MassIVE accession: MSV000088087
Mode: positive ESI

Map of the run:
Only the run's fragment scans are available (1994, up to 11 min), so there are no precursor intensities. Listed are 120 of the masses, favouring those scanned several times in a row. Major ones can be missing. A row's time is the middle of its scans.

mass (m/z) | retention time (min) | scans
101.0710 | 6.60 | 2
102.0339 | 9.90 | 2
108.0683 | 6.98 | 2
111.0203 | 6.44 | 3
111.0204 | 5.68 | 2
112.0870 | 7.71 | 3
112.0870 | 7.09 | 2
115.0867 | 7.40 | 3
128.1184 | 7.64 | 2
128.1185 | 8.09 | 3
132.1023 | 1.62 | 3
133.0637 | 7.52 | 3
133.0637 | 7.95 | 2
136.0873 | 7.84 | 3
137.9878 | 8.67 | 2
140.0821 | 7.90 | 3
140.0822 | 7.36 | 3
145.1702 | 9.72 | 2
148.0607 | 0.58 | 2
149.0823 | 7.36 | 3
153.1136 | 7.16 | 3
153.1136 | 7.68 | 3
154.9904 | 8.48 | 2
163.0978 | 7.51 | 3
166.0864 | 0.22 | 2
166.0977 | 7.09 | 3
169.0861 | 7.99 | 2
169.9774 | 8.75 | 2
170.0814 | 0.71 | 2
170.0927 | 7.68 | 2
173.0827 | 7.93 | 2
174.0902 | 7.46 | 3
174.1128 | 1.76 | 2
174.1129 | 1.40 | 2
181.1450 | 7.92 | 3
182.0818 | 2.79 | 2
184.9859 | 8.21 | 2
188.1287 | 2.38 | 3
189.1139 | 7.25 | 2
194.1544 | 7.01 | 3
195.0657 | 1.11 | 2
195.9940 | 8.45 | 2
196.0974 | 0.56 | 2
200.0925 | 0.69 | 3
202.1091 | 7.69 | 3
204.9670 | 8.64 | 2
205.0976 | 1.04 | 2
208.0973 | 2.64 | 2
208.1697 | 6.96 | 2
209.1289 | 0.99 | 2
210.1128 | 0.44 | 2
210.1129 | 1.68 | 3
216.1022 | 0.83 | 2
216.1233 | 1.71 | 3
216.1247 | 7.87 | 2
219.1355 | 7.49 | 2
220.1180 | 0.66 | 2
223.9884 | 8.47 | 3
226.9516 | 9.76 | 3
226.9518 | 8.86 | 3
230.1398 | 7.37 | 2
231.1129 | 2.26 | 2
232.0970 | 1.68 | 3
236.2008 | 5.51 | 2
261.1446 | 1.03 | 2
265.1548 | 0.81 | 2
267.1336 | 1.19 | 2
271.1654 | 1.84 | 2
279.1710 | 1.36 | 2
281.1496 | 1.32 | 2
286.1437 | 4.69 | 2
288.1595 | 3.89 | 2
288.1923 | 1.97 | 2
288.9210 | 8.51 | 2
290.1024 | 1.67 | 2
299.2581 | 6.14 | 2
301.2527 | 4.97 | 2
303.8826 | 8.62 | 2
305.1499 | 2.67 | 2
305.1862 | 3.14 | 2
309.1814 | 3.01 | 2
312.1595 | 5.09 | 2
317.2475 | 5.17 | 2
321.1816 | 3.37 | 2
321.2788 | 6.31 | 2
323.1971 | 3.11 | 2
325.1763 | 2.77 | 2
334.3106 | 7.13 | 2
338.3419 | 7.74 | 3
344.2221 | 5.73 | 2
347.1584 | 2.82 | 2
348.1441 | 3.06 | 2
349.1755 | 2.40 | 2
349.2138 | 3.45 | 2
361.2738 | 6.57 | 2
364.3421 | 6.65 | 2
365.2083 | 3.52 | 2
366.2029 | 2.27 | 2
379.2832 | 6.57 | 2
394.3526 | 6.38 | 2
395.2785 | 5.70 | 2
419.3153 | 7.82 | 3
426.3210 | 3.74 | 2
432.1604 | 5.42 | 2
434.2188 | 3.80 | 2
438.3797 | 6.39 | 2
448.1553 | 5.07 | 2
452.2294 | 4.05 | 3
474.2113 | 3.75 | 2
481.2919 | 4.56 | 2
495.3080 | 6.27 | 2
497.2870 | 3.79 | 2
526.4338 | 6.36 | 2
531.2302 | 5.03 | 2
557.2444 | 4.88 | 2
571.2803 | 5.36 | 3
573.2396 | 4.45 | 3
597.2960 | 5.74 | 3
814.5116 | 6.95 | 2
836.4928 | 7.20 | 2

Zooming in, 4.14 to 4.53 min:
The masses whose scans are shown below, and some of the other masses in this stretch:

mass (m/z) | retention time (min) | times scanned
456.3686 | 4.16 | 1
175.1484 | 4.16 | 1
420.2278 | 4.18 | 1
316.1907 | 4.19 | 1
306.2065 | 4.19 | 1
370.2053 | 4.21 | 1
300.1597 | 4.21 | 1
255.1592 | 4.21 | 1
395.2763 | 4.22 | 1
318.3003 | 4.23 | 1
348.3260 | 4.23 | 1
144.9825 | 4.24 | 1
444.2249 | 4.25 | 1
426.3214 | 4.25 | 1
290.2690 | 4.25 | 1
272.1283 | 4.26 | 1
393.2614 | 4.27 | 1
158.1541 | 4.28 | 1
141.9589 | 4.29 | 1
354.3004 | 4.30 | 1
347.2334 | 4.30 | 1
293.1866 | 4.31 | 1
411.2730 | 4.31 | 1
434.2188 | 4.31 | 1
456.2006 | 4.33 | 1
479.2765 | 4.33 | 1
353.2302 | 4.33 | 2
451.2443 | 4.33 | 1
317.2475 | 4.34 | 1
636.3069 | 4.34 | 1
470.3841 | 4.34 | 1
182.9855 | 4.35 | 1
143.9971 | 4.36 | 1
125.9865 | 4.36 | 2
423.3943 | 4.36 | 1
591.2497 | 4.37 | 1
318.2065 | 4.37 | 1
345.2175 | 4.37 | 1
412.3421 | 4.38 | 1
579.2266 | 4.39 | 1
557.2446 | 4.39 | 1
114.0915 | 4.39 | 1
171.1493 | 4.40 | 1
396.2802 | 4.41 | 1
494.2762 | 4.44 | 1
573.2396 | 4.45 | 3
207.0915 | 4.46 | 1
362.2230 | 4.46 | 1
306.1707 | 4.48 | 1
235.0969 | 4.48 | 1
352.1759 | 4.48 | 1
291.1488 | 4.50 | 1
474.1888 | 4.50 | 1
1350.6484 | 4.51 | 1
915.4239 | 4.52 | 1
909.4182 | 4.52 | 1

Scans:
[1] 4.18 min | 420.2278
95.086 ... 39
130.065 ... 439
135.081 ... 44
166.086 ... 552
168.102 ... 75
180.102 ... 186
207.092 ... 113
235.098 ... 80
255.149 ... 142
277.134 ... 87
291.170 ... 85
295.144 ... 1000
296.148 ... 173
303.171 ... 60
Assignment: Ion formula probably C25H30N3O3+.
Annotated peaks:
  303.171 = C17H23N2O3+ loss of C8H7N
  295.144 = C18H19N2O2+ loss of C7H11NO
  291.170 = C16H23N2O3+ loss of C9H7N
  277.134 = C18H17N2O+ loss of C7H13NO2
  255.149 = C16H19N2O+ loss of C9H11NO2
  207.092 = C14H11N2+
  180.102 = C10H14NO2+
  168.102 = C9H14NO2+
  166.086 = C9H12NO2+
  135.081 = C9H11O+
  130.065 = C9H8N+

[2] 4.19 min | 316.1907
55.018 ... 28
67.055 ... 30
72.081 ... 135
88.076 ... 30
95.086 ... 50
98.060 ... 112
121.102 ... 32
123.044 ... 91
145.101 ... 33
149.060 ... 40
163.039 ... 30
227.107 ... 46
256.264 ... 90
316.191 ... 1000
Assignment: C19H26NO3+; most likely C19H25NO3 as [M+H]+. No structure assigned.
Annotated peaks:
  316.191 = C19H26NO3+ precursor
  227.107 = C15H15O2+ loss of C4H11NO
  163.039 = C9H7O3+ loss of C10H19N
  149.060 = C9H9O2+ loss of C10H17NO
  145.101 = C11H13+ loss of C8H13NO3
  123.044 = C7H7O2+ loss of C12H19NO
  121.102 = C9H13+ loss of C10H13NO3
  98.060 = C5H8NO+
  95.086 = C7H11+
  88.076 = C4H10NO+
  72.081 = C4H10N+
  67.055 = C5H7+
  55.018 = C3H3O+

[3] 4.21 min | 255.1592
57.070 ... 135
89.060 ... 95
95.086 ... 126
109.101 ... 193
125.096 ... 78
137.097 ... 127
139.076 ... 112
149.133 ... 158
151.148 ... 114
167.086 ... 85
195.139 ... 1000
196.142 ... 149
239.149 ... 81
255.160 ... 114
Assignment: C14H23O4+; most likely C14H22O4 as [M+H]+. No structure assigned.
Annotated peaks:
  255.160 = C14H23O4+ precursor
  195.139 = C12H19O2+ loss of C2H4O2
  167.086 = C13H11+
  151.148 = C11H19+ loss of C3H4O4
  149.133 = C11H17+ loss of C3H6O4
  139.076 = C8H11O2+ loss of C6H12O2
  137.097 = C9H13O+ loss of C5H10O3
  125.096 = C8H13O+ loss of C6H10O3
  109.101 = C8H13+ loss of C6H10O4
  95.086 = C7H11+ loss of C7H12O4
  57.070 = C4H9+ loss of C10H14O4

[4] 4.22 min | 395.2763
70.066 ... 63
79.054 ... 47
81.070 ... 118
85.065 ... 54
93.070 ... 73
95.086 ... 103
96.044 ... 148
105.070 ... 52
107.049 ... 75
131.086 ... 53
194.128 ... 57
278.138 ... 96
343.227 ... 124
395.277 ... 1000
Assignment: By mass alone: 131.086 C10H11+, 107.049 C7H7O+, 105.070 C8H9+, 96.044 C5H6NO+, 95.086 C7H11+, 93.070 C7H9+, 85.065 C5H9O+, 81.070 C6H9+, 79.054 C6H7+, 70.066 C4H8N+. Often a marker: 70.066 (proline immonium); isomers are possible.

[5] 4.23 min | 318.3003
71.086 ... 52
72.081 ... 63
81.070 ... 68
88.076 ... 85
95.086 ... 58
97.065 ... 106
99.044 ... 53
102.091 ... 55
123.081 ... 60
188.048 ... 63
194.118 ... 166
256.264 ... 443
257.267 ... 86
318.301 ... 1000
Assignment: Ion formula probably C18H40NO3+.
Annotated peaks:
  318.301 = C18H40NO3+ precursor
  256.264 = C16H34NO+ loss of C2H6O2
  123.081 = C8H11O+
  102.091 = C5H12NO+
  99.044 = C5H7O2+
  97.065 = C6H9O+
  95.086 = C7H11+
  88.076 = C4H10NO+
  81.070 = C6H9+
  72.081 = C4H10N+
  71.086 = C5H11+

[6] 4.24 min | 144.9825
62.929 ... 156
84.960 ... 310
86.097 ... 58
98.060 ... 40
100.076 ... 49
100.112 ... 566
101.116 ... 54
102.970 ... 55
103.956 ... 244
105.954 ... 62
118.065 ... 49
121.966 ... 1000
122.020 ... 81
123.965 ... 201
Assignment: Reads as inorganic or metal-containing ion. A better scan would help confirm this.

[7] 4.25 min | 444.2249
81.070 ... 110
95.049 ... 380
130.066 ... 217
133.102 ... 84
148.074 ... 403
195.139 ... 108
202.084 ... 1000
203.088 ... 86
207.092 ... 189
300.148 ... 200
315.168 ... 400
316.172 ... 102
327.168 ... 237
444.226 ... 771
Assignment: Ion formula probably C25H31N3NaO3+. A better scan would help confirm this.
Annotated peaks:
  444.226 = C25H31N3NaO3+ precursor
  327.168 = C17H24N2NaO3+ loss of C8H7N
  315.168 = C16H24N2NaO3+ loss of C9H7N
  300.148 = C18H19N3Na+ loss of C7H12O3
  207.092 = C14H11N2+
  202.084 = C10H13NNaO2+
  195.139 = C12H19O2+
  148.074 = C7H11NNaO+
  133.102 = C10H13+
  130.066 = C9H8N+
  95.049 = C6H7O+
  81.070 = C6H9+

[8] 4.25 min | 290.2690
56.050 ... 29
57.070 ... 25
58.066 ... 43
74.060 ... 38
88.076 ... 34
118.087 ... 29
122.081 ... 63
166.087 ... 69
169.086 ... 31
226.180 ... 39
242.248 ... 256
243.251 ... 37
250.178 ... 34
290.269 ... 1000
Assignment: C16H36NO3+; most likely C16H35NO3 as [M+H]+. No structure assigned. Class: Organonitrogen compounds.
Ranked candidates for C16H35NO3 [M+H]+:
  49% N,N-bis(2-hydroxyethyl)dodecan-1-amine oxide, CCCCCCCCCCCC[N+]([O-])(CCO)CCO
  51% something else
Annotated peaks:
  290.269 = C16H36NO3+ precursor
  242.248 = C15H32NO+ loss of CH4O2
  122.081 = C4H12NO3+ loss of C12H24
  118.087 = C5H12NO2+ loss of C11H24O
  88.076 = C4H10NO+
  74.060 = C3H8NO+
  58.066 = C3H8N+
  57.070 = C4H9+
  56.050 = C3H6N+

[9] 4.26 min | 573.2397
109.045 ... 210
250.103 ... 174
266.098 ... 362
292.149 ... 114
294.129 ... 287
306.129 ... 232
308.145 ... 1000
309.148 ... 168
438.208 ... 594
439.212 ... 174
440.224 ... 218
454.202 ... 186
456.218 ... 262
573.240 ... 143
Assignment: C33H34FN2O6+; most likely C33H33FN2O6 as [M+H]+. No structure assigned.
Annotated peaks:
  573.240 = C33H34FN2O6+ precursor
  292.149 = C20H19FN+
  250.103 = C17H13FN+
  109.045 = C7H6F+

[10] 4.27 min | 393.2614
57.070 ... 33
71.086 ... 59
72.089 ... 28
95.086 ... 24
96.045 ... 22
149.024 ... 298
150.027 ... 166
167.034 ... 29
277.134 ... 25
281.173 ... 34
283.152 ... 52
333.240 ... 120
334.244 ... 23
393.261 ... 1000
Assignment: C21H38NaO5+; most likely C21H38O5 as [M+Na]+. No structure assigned.

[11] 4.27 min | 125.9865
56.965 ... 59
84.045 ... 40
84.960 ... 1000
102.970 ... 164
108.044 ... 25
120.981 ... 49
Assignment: Probably not a sample metabolite as such: calcium adduct ion, CaC3H4NO2+.

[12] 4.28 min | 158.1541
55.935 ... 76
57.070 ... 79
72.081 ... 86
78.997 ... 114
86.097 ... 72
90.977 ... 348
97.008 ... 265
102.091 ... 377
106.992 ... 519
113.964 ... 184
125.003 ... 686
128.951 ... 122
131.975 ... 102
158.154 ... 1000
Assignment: Ion formula C9H20NO+; adduct and structure open. Some main peaks are unassigned, so the spectrum may be mixed.

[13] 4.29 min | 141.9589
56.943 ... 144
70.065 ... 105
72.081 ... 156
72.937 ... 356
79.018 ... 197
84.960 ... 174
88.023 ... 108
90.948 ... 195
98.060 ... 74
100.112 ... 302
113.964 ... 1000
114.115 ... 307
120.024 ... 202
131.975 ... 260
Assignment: Reads as inorganic or metal-containing ion.

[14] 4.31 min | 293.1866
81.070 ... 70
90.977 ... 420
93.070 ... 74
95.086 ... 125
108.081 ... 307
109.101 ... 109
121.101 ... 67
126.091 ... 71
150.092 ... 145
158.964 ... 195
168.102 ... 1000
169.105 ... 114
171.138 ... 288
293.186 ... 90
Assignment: Ion formula probably C16H25N2O3+. A better scan would help confirm this.
Annotated peaks:
  293.186 = C16H25N2O3+ precursor
  171.138 = C10H19O2+ loss of C6H6N2O
  168.102 = C9H14NO2+ loss of C7H11NO
  150.092 = C9H12NO+ loss of C7H13NO2
  126.091 = C7H12NO+ loss of C9H13NO2
  121.101 = C9H13+ loss of C7H12N2O3
  109.101 = C8H13+ loss of C8H12N2O3
  108.081 = C7H10N+ loss of C9H15NO3
  95.086 = C7H11+ loss of C9H14N2O3
  93.070 = C7H9+
  81.070 = C6H9+

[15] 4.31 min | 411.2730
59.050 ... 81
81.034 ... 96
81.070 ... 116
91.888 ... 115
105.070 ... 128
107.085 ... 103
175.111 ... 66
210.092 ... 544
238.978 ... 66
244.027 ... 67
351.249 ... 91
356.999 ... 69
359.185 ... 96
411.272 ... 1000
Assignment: By mass alone: 107.085 C8H11+, 105.070 C8H9+, 81.070 C6H9+, 81.034 C5H5O+, 59.050 C3H7O+.

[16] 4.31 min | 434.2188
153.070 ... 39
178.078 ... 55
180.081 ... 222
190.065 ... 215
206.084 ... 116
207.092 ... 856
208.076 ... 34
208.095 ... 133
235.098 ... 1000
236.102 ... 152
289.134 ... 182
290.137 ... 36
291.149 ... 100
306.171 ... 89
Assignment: Ion formula C24H28N5O3+; adduct and structure open.
Annotated peaks:
  306.171 = C18H20N5+ loss of C6H8O3
  291.149 = C19H19N2O+ loss of C5H9N3O2
  289.134 = C19H17N2O+ loss of C5H11N3O2
  235.098 = C14H11N4+ loss of C10H17NO3
  207.092 = C14H11N2+
  206.084 = C14H10N2+•
  190.065 = C14H8N+
  180.081 = C13H10N+

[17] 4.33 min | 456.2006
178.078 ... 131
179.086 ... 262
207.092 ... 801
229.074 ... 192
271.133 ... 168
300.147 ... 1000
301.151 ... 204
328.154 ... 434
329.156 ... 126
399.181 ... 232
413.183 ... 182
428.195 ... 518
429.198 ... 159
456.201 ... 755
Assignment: Tentatively CCC=CC(=O)N(Cc1ccc(-c2ccccc2-c2nn[nH]n2)cc1)C(C(=O)O)C(C)C or a related isomer (C24H27N5O3, [M+Na]+).
Ranked candidates for C24H27N5O3 [M+Na]+:
  32% CCC=CC(=O)N(Cc1ccc(-c2ccccc2-c2nn[nH]n2)cc1)C(C(=O)O)C(C)C
  68% something else
Annotated peaks:
  456.201 = C24H27N5NaO3+ precursor
  328.154 = C18H19N5Na+ loss of C6H8O3
  300.147 = C18H19N3Na+ loss of C6H8N2O3
  271.133 = C17H19O3+ loss of C7H8N5Na
  229.074 = C14H10N2Na+
  207.092 = C14H11N2+
  179.086 = C14H11+
  178.078 = C14H10+•

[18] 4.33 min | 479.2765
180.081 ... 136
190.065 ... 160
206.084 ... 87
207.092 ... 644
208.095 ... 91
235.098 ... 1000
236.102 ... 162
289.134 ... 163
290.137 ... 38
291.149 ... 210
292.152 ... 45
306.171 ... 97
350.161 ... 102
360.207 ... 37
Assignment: C26H35N6O3+; most likely C26H31N5O3 as [M+NH4]+. No structure assigned. Class: Benzene and substituted derivatives.
Ranked candidates for C26H31N5O3 [M+NH4]+:
  44% Abitesartan, CCCCC(=O)N(Cc1ccc(-c2ccccc2-c2nn[nH]n2)cc1)CC1(C(=O)O)CCCC1
  56% something else
Annotated peaks:
  350.161 = C19H20N5O2+ loss of C7H15NO
  306.171 = C18H20N5+ loss of C8H15NO3
  291.149 = C19H19N2O+ loss of C7H16N4O2
  289.134 = C19H17N2O+ loss of C7H18N4O2
  235.098 = C14H11N4+
  207.092 = C14H11N2+
  190.065 = C14H8N+
  180.081 = C13H10N+

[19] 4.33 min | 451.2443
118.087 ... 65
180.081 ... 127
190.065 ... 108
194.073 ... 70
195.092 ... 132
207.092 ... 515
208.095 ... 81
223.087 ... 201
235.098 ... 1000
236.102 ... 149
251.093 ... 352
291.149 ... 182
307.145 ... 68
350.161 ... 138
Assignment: Tentatively CCCCC(=O)N(Cc1ccc(-c2ccccc2-c2nn[nH]n2)cc1)C(C(=O)O)C(C)(C)N or a related isomer (C24H30N6O3, [M+H]+).
Annotated peaks:
  350.161 = C19H20N5O2+ loss of C5H11NO
  307.145 = C19H19N2O2+ loss of C5H12N4O
  291.149 = C19H19N2O+ loss of C5H12N4O2
  251.093 = C14H11N4O+
  235.098 = C14H11N4+
  223.087 = C14H11N2O+
  207.092 = C14H11N2+
  195.092 = C13H11N2+
  190.065 = C14H8N+
  180.081 = C13H10N+
  118.087 = C5H12NO2+

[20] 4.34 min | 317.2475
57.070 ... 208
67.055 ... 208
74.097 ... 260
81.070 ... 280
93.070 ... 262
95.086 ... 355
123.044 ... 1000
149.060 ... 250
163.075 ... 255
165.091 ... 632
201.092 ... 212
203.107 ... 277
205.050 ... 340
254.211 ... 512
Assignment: C21H33O2+; most likely C21H32O2 as [M+H]+. No structure assigned.
Ranked candidates for C21H32O2 [M+H]+:
  20% 5-{8(Z),11(Z)-pentadecadienyl}resorcinol, CCCC=CCC=CCCCCCCCc1cc(O)cc(O)c1
  11% urushiol III, CCCC=CCC=CCCCCCCCc1cccc(O)c1O
  69% something else
Annotated peaks:
  203.107 = C13H15O2+ loss of C8H18
  165.091 = C10H13O2+ loss of C11H20
  163.075 = C10H11O2+ loss of C11H22
  149.060 = C9H9O2+ loss of C12H24
  123.044 = C7H7O2+ loss of C14H26
  95.086 = C7H11+
  93.070 = C7H9+
  81.070 = C6H9+
  67.055 = C5H7+
  57.070 = C4H9+

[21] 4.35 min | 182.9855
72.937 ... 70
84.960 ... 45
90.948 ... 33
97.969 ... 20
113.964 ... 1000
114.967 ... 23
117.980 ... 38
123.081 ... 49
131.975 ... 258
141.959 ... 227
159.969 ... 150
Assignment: Reads as inorganic or metal-containing ion.

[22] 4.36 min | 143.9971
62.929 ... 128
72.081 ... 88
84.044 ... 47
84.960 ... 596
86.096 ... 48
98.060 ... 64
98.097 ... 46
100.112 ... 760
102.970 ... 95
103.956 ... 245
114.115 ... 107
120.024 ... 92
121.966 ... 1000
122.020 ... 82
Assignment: No annotation.

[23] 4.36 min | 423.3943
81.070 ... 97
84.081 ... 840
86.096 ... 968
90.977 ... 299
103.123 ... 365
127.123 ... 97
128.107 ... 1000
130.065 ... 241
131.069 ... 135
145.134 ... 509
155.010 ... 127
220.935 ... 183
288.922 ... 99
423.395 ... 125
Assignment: Ion formula probably C26H51N2O2+.
Annotated peaks:
  423.395 = C26H51N2O2+ precursor
  145.134 = C7H17N2O+
  130.065 = C9H8N+
  128.107 = C7H14NO+
  127.123 = C7H15N2+
  103.123 = C5H15N2+
  86.096 = C5H12N+
  84.081 = C5H10N+
  81.070 = C6H9+

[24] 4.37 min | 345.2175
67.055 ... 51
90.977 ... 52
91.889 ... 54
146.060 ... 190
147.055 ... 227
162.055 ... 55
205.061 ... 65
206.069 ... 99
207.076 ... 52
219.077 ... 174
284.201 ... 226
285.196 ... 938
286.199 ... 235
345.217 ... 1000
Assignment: C20H29N2O3+; most likely C20H28N2O3 as [M+H]+. No structure assigned.
Annotated peaks:
  345.217 = C20H29N2O3+ precursor
  285.196 = C18H25N2O+ loss of C2H4O2
  284.201 = C19H26NO+ loss of CH3NO2
  219.077 = C11H11N2O3+ loss of C9H18
  207.076 = C10H11N2O3+ loss of C10H18
  206.069 = C10H10N2O3+•
  205.061 = C10H9N2O3+ loss of C10H20
  162.055 = C9H8NO2+ loss of C11H21NO
  147.055 = C8H7N2O+ loss of C12H22O2
  146.060 = C9H8NO+ loss of C11H21NO2
  67.055 = C5H7+

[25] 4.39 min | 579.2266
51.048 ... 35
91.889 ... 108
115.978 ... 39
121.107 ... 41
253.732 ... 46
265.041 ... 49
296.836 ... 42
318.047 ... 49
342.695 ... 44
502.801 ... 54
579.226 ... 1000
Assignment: Ion formula C33H33FN2NaO5+; adduct and structure open. This ion alone may not settle the call.

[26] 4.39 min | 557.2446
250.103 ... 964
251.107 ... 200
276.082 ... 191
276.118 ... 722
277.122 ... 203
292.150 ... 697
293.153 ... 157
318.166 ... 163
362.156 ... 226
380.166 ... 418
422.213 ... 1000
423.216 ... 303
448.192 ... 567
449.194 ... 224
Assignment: Tentatively O-Hydroxyatorvastatin lactone, CC(C)c1c(C(=O)Nc2ccccc2O)c(-c2ccccc2)c(-c2ccc(F)cc2)n1CCC1CC(O)CC(=O)O1 or a related isomer (C33H33FN2O5, [M+H]+).
Ranked candidates for C33H33FN2O5 [M+H]+:
  14% O-Hydroxyatorvastatin lactone, CC(C)c1c(C(=O)Nc2ccccc2O)c(-c2ccccc2)c(-c2ccc(F)cc2)n1CCC1CC(O)CC(=O)O1
  9% P-Hydroxyatorvastatin lactone, CC(C)c1c(C(=O)Nc2ccc(O)cc2)c(-c2ccccc2)c(-c2ccc(F)cc2)n1CCC1CC(O)CC(=O)O1
  77% something else
Annotated peaks:
  318.166 = C22H21FN+
  292.150 = C20H19FN+
  276.118 = C19H15FN+
  250.103 = C17H13FN+

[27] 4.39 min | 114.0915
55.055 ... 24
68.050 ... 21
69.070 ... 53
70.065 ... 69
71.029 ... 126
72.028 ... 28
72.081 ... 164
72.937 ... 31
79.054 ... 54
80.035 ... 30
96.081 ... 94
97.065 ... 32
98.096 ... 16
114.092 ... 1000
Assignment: C6H12NO+; most likely C6H11NO as [M+H]+. No structure assigned.
Ranked candidates for C6H11NO [M+H]+:
  8% 3-iminohexan-2-one, CCCC(=N)C(C)=O
  5% 2-Acetylpyrrolidine, CC(=O)C1CCCN1
  3% 5-iminohexan-2-one, CC(=N)CCC(C)=O
  84% something else
Annotated peaks:
  114.092 = C6H12NO+ precursor
  97.065 = C6H9O+ loss of NH3
  96.081 = C6H10N+ loss of H2O
  79.054 = C6H7+ loss of H2O + NH3
  72.081 = C4H10N+ loss of C2H2O
  70.065 = C4H8N+ loss of C2H4O
  69.070 = C5H9+ loss of CH3NO
  68.050 = C4H6N+ loss of C2H6O
  55.055 = C4H7+ loss of C2H5NO

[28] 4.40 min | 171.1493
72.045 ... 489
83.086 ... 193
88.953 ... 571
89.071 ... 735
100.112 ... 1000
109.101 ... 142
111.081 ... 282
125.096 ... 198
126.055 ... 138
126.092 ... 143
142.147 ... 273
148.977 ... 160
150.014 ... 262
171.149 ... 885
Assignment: C9H19N2O+; most likely C9H18N2O as [M+H]+. No structure assigned.
Annotated peaks:
  171.149 = C9H19N2O+ precursor
  126.092 = C7H12NO+ loss of C2H7N
  125.096 = C8H13O+ loss of CH6N2
  111.081 = C7H11O+ loss of C2H8N2
  109.101 = C8H13+ loss of CH6N2O
  100.112 = C6H14N+ loss of C3H5NO
  89.071 = C3H9N2O+ loss of C6H10
  83.086 = C6H11+ loss of C3H8N2O
  72.045 = C3H6NO+ loss of C6H13N

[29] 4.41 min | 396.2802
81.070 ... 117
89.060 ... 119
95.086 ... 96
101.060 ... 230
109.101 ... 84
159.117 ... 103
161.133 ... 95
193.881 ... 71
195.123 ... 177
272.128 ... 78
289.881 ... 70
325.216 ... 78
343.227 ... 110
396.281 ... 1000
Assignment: By mass alone: 161.133 C12H17+, 159.117 C12H15+, 109.101 C8H13+, 101.060 C5H9O2+, 95.086 C7H11+, 89.060 C4H9O2+, 81.070 C6H9+. Often a marker: 89.060 (polyethylene glycol unit); isomers are possible.

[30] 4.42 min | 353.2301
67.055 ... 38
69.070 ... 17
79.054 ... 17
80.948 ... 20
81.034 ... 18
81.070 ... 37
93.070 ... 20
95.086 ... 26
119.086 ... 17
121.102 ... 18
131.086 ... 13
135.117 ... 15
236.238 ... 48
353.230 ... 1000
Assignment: Ion formula probably C18H34NaO5+. A better scan would help confirm this.
Annotated peaks:
  353.230 = C18H34NaO5+ precursor
  135.117 = C10H15+
  131.086 = C10H11+
  121.102 = C9H13+
  119.086 = C9H11+
  95.086 = C7H11+
  93.070 = C7H9+
  81.070 = C6H9+
  81.034 = C5H5O+
  79.054 = C6H7+
  69.070 = C5H9+
  67.055 = C5H7+

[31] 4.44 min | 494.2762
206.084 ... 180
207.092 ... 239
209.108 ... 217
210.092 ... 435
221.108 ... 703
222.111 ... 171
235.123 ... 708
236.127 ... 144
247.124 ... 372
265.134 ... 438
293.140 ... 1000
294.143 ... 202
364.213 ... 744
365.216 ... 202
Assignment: No annotation.

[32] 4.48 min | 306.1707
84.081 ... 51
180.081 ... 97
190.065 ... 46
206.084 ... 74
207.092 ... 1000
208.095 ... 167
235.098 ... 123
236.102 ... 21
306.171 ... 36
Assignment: C18H20N5+; most likely C18H19N5 as [M+H]+. No structure assigned. Class: Benzene and substituted derivatives.
Ranked candidates for C18H19N5 [M+H]+:
  6% C=CCN(C)Cc1ccc(-c2ccccc2-c2nn[nH]n2)cc1 (in silico)
  5% CC(C)C=NCc1ccc(-c2ccccc2-c2nn[nH]n2)cc1
  89% something else
Annotated peaks:
  306.171 = C18H20N5+ precursor
  235.098 = C14H11N4+ loss of C4H9N
  207.092 = C14H11N2+ loss of C4H9N3
  190.065 = C14H8N+ loss of C4H12N4
  180.081 = C13H10N+ loss of C5H10N4
  84.081 = C5H10N+

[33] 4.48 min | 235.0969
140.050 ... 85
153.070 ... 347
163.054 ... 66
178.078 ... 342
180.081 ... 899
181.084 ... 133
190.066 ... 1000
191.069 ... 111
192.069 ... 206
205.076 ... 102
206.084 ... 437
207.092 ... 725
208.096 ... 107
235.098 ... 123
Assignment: C14H11N4+; most likely C14H10N4 as [M+H]+. No structure assigned.

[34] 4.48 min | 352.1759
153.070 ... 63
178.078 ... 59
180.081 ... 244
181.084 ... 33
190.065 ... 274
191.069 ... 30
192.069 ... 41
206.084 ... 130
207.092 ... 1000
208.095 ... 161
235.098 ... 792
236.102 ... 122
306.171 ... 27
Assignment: Tentatively CC(C)C(NCc1ccc(-c2ccccc2-c2nn[nH]n2)cc1)C(=O)O (C19H21N5O2, [M+H]+). Class: Carboxylic acids and derivatives.
Ranked candidates for C19H21N5O2 [M+H]+:
  60% CC(C)C(NCc1ccc(-c2ccccc2-c2nn[nH]n2)cc1)C(=O)O
  40% something else
Annotated peaks:
  235.098 = C14H11N4+ loss of C5H11NO2
  207.092 = C14H11N2+ loss of C5H11N3O2
  206.084 = C14H10N2+•
  190.065 = C14H8N+ loss of C5H14N4O2
  180.081 = C13H10N+ loss of C6H12N4O2
  153.070 = C12H9+ loss of C7H13N5O2

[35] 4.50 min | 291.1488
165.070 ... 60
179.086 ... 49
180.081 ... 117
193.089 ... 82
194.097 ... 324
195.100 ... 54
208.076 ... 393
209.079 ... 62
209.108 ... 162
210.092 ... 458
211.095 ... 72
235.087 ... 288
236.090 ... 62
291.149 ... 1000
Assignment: Mass differences fit C4H8 to 235.087. Formula candidates: C19H19N2O+, score 0.90. If right, neutral C19H18N2O, [M+H]+. Assuming C19H19N2O+: assigned product ions: 235.087 C15H11N2O+, 210.092 C14H12NO+, 209.108 C14H13N2+, 208.076 C14H10NO+, 194.097 C14H12N+, 180.081 C13H10N+, 179.086 C14H11+, 165.070 C13H9+.

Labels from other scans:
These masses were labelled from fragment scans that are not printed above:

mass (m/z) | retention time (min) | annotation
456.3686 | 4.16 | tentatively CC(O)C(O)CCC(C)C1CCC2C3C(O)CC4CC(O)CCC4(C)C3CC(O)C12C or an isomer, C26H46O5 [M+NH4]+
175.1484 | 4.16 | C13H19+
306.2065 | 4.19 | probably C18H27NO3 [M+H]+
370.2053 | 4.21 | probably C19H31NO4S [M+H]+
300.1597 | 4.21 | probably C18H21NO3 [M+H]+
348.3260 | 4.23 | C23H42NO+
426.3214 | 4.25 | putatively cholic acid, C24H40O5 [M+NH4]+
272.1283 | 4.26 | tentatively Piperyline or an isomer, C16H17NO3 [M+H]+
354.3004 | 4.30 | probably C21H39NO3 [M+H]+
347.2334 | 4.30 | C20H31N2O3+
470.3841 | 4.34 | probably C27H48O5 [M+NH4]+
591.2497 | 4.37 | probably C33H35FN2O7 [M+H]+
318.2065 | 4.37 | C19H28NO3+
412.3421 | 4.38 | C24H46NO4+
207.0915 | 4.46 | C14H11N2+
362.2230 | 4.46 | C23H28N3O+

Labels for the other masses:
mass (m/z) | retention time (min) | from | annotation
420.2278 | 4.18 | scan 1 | tentatively C25H30N3O3+
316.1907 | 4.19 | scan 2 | probably C19H25NO3 [M+H]+
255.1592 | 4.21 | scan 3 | probably C14H22O4 [M+H]+
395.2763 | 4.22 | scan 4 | no label
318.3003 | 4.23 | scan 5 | tentatively C18H40NO3+
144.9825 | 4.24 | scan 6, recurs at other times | probably an inorganic or metal-containing ion (perhaps background, or a peak's tail)
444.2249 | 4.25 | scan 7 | tentatively C25H31N3NaO3+
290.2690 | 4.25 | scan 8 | probably C16H35NO3 [M+H]+
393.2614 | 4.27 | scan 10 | probably C21H38O5 [M+Na]+
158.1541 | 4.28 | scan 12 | probably C9H20NO+ (the spectrum may be mixed)
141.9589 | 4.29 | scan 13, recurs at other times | probably an inorganic or metal-containing ion (perhaps background, or a peak's tail)
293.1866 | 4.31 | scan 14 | tentatively C16H25N2O3+
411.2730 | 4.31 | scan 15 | no label
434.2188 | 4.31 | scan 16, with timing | probably [M+H]+ of the molecule that gives 456.2006 (C24H27N5O3)
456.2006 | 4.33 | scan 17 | tentatively CCC=CC(=O)N(Cc1ccc(-c2ccccc2-c2nn[nH]n2)cc1)C(C(=O)O)C(C)C or an isomer, C24H27N5O3 [M+Na]+
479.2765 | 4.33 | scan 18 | probably C26H31N5O3 [M+NH4]+
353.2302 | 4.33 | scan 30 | tentatively C18H34NaO5+
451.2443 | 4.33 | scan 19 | tentatively CCCCC(=O)N(Cc1ccc(-c2ccccc2-c2nn[nH]n2)cc1)C(C(=O)O)C(C)(C)N or an isomer, C24H30N6O3 [M+H]+
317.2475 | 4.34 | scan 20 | probably C21H32O2 [M+H]+
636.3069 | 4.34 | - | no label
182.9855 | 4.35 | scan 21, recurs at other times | probably an inorganic or metal-containing ion (perhaps background, or a peak's tail)
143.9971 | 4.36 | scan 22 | no label
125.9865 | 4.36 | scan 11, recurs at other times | probably a calcium adduct ion (perhaps background, or a peak's tail)
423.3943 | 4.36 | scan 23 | tentatively C26H51N2O2+
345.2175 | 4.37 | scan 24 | probably C20H28N2O3 [M+H]+
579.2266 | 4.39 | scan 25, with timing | probably [M+Na]+ of the molecule that gives 557.2446 (tentatively O-Hydroxyatorvastatin lactone or an isomer)
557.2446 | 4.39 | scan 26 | tentatively O-Hydroxyatorvastatin lactone or an isomer, C33H33FN2O5 [M+H]+
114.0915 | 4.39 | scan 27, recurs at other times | probably C6H11NO [M+H]+ (perhaps background, or a peak's tail)
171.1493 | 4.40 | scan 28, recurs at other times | probably C9H18N2O [M+H]+ (perhaps background, or a peak's tail)
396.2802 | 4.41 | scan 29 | no label
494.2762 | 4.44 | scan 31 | no label
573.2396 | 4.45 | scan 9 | probably C33H33FN2O6 [M+H]+
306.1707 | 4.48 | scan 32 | probably C18H19N5 [M+H]+
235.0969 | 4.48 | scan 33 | probably C14H10N4 [M+H]+
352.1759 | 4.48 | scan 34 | tentatively CC(C)C(NCc1ccc(-c2ccccc2-c2nn[nH]n2)cc1)C(=O)O, C19H21N5O2 [M+H]+
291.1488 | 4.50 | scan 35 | no label
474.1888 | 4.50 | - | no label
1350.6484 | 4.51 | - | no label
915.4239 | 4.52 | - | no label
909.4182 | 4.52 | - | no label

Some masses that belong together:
- At 4.33 min, 2 masses probably come from one molecule, tentatively CCC=CC(=O)N(Cc1ccc(-c2ccccc2-c2nn[nH]n2)cc1)C(C(=O)O)C(C)C or an isomer (C24H27N5O3): 456.2006 [M+Na]+ and 434.2188 [M+H]+.
- At 4.39 min, 2 masses probably come from one molecule, tentatively O-Hydroxyatorvastatin lactone or an isomer (C33H33FN2O5): 557.2446 [M+H]+ and 579.2266 [M+Na]+.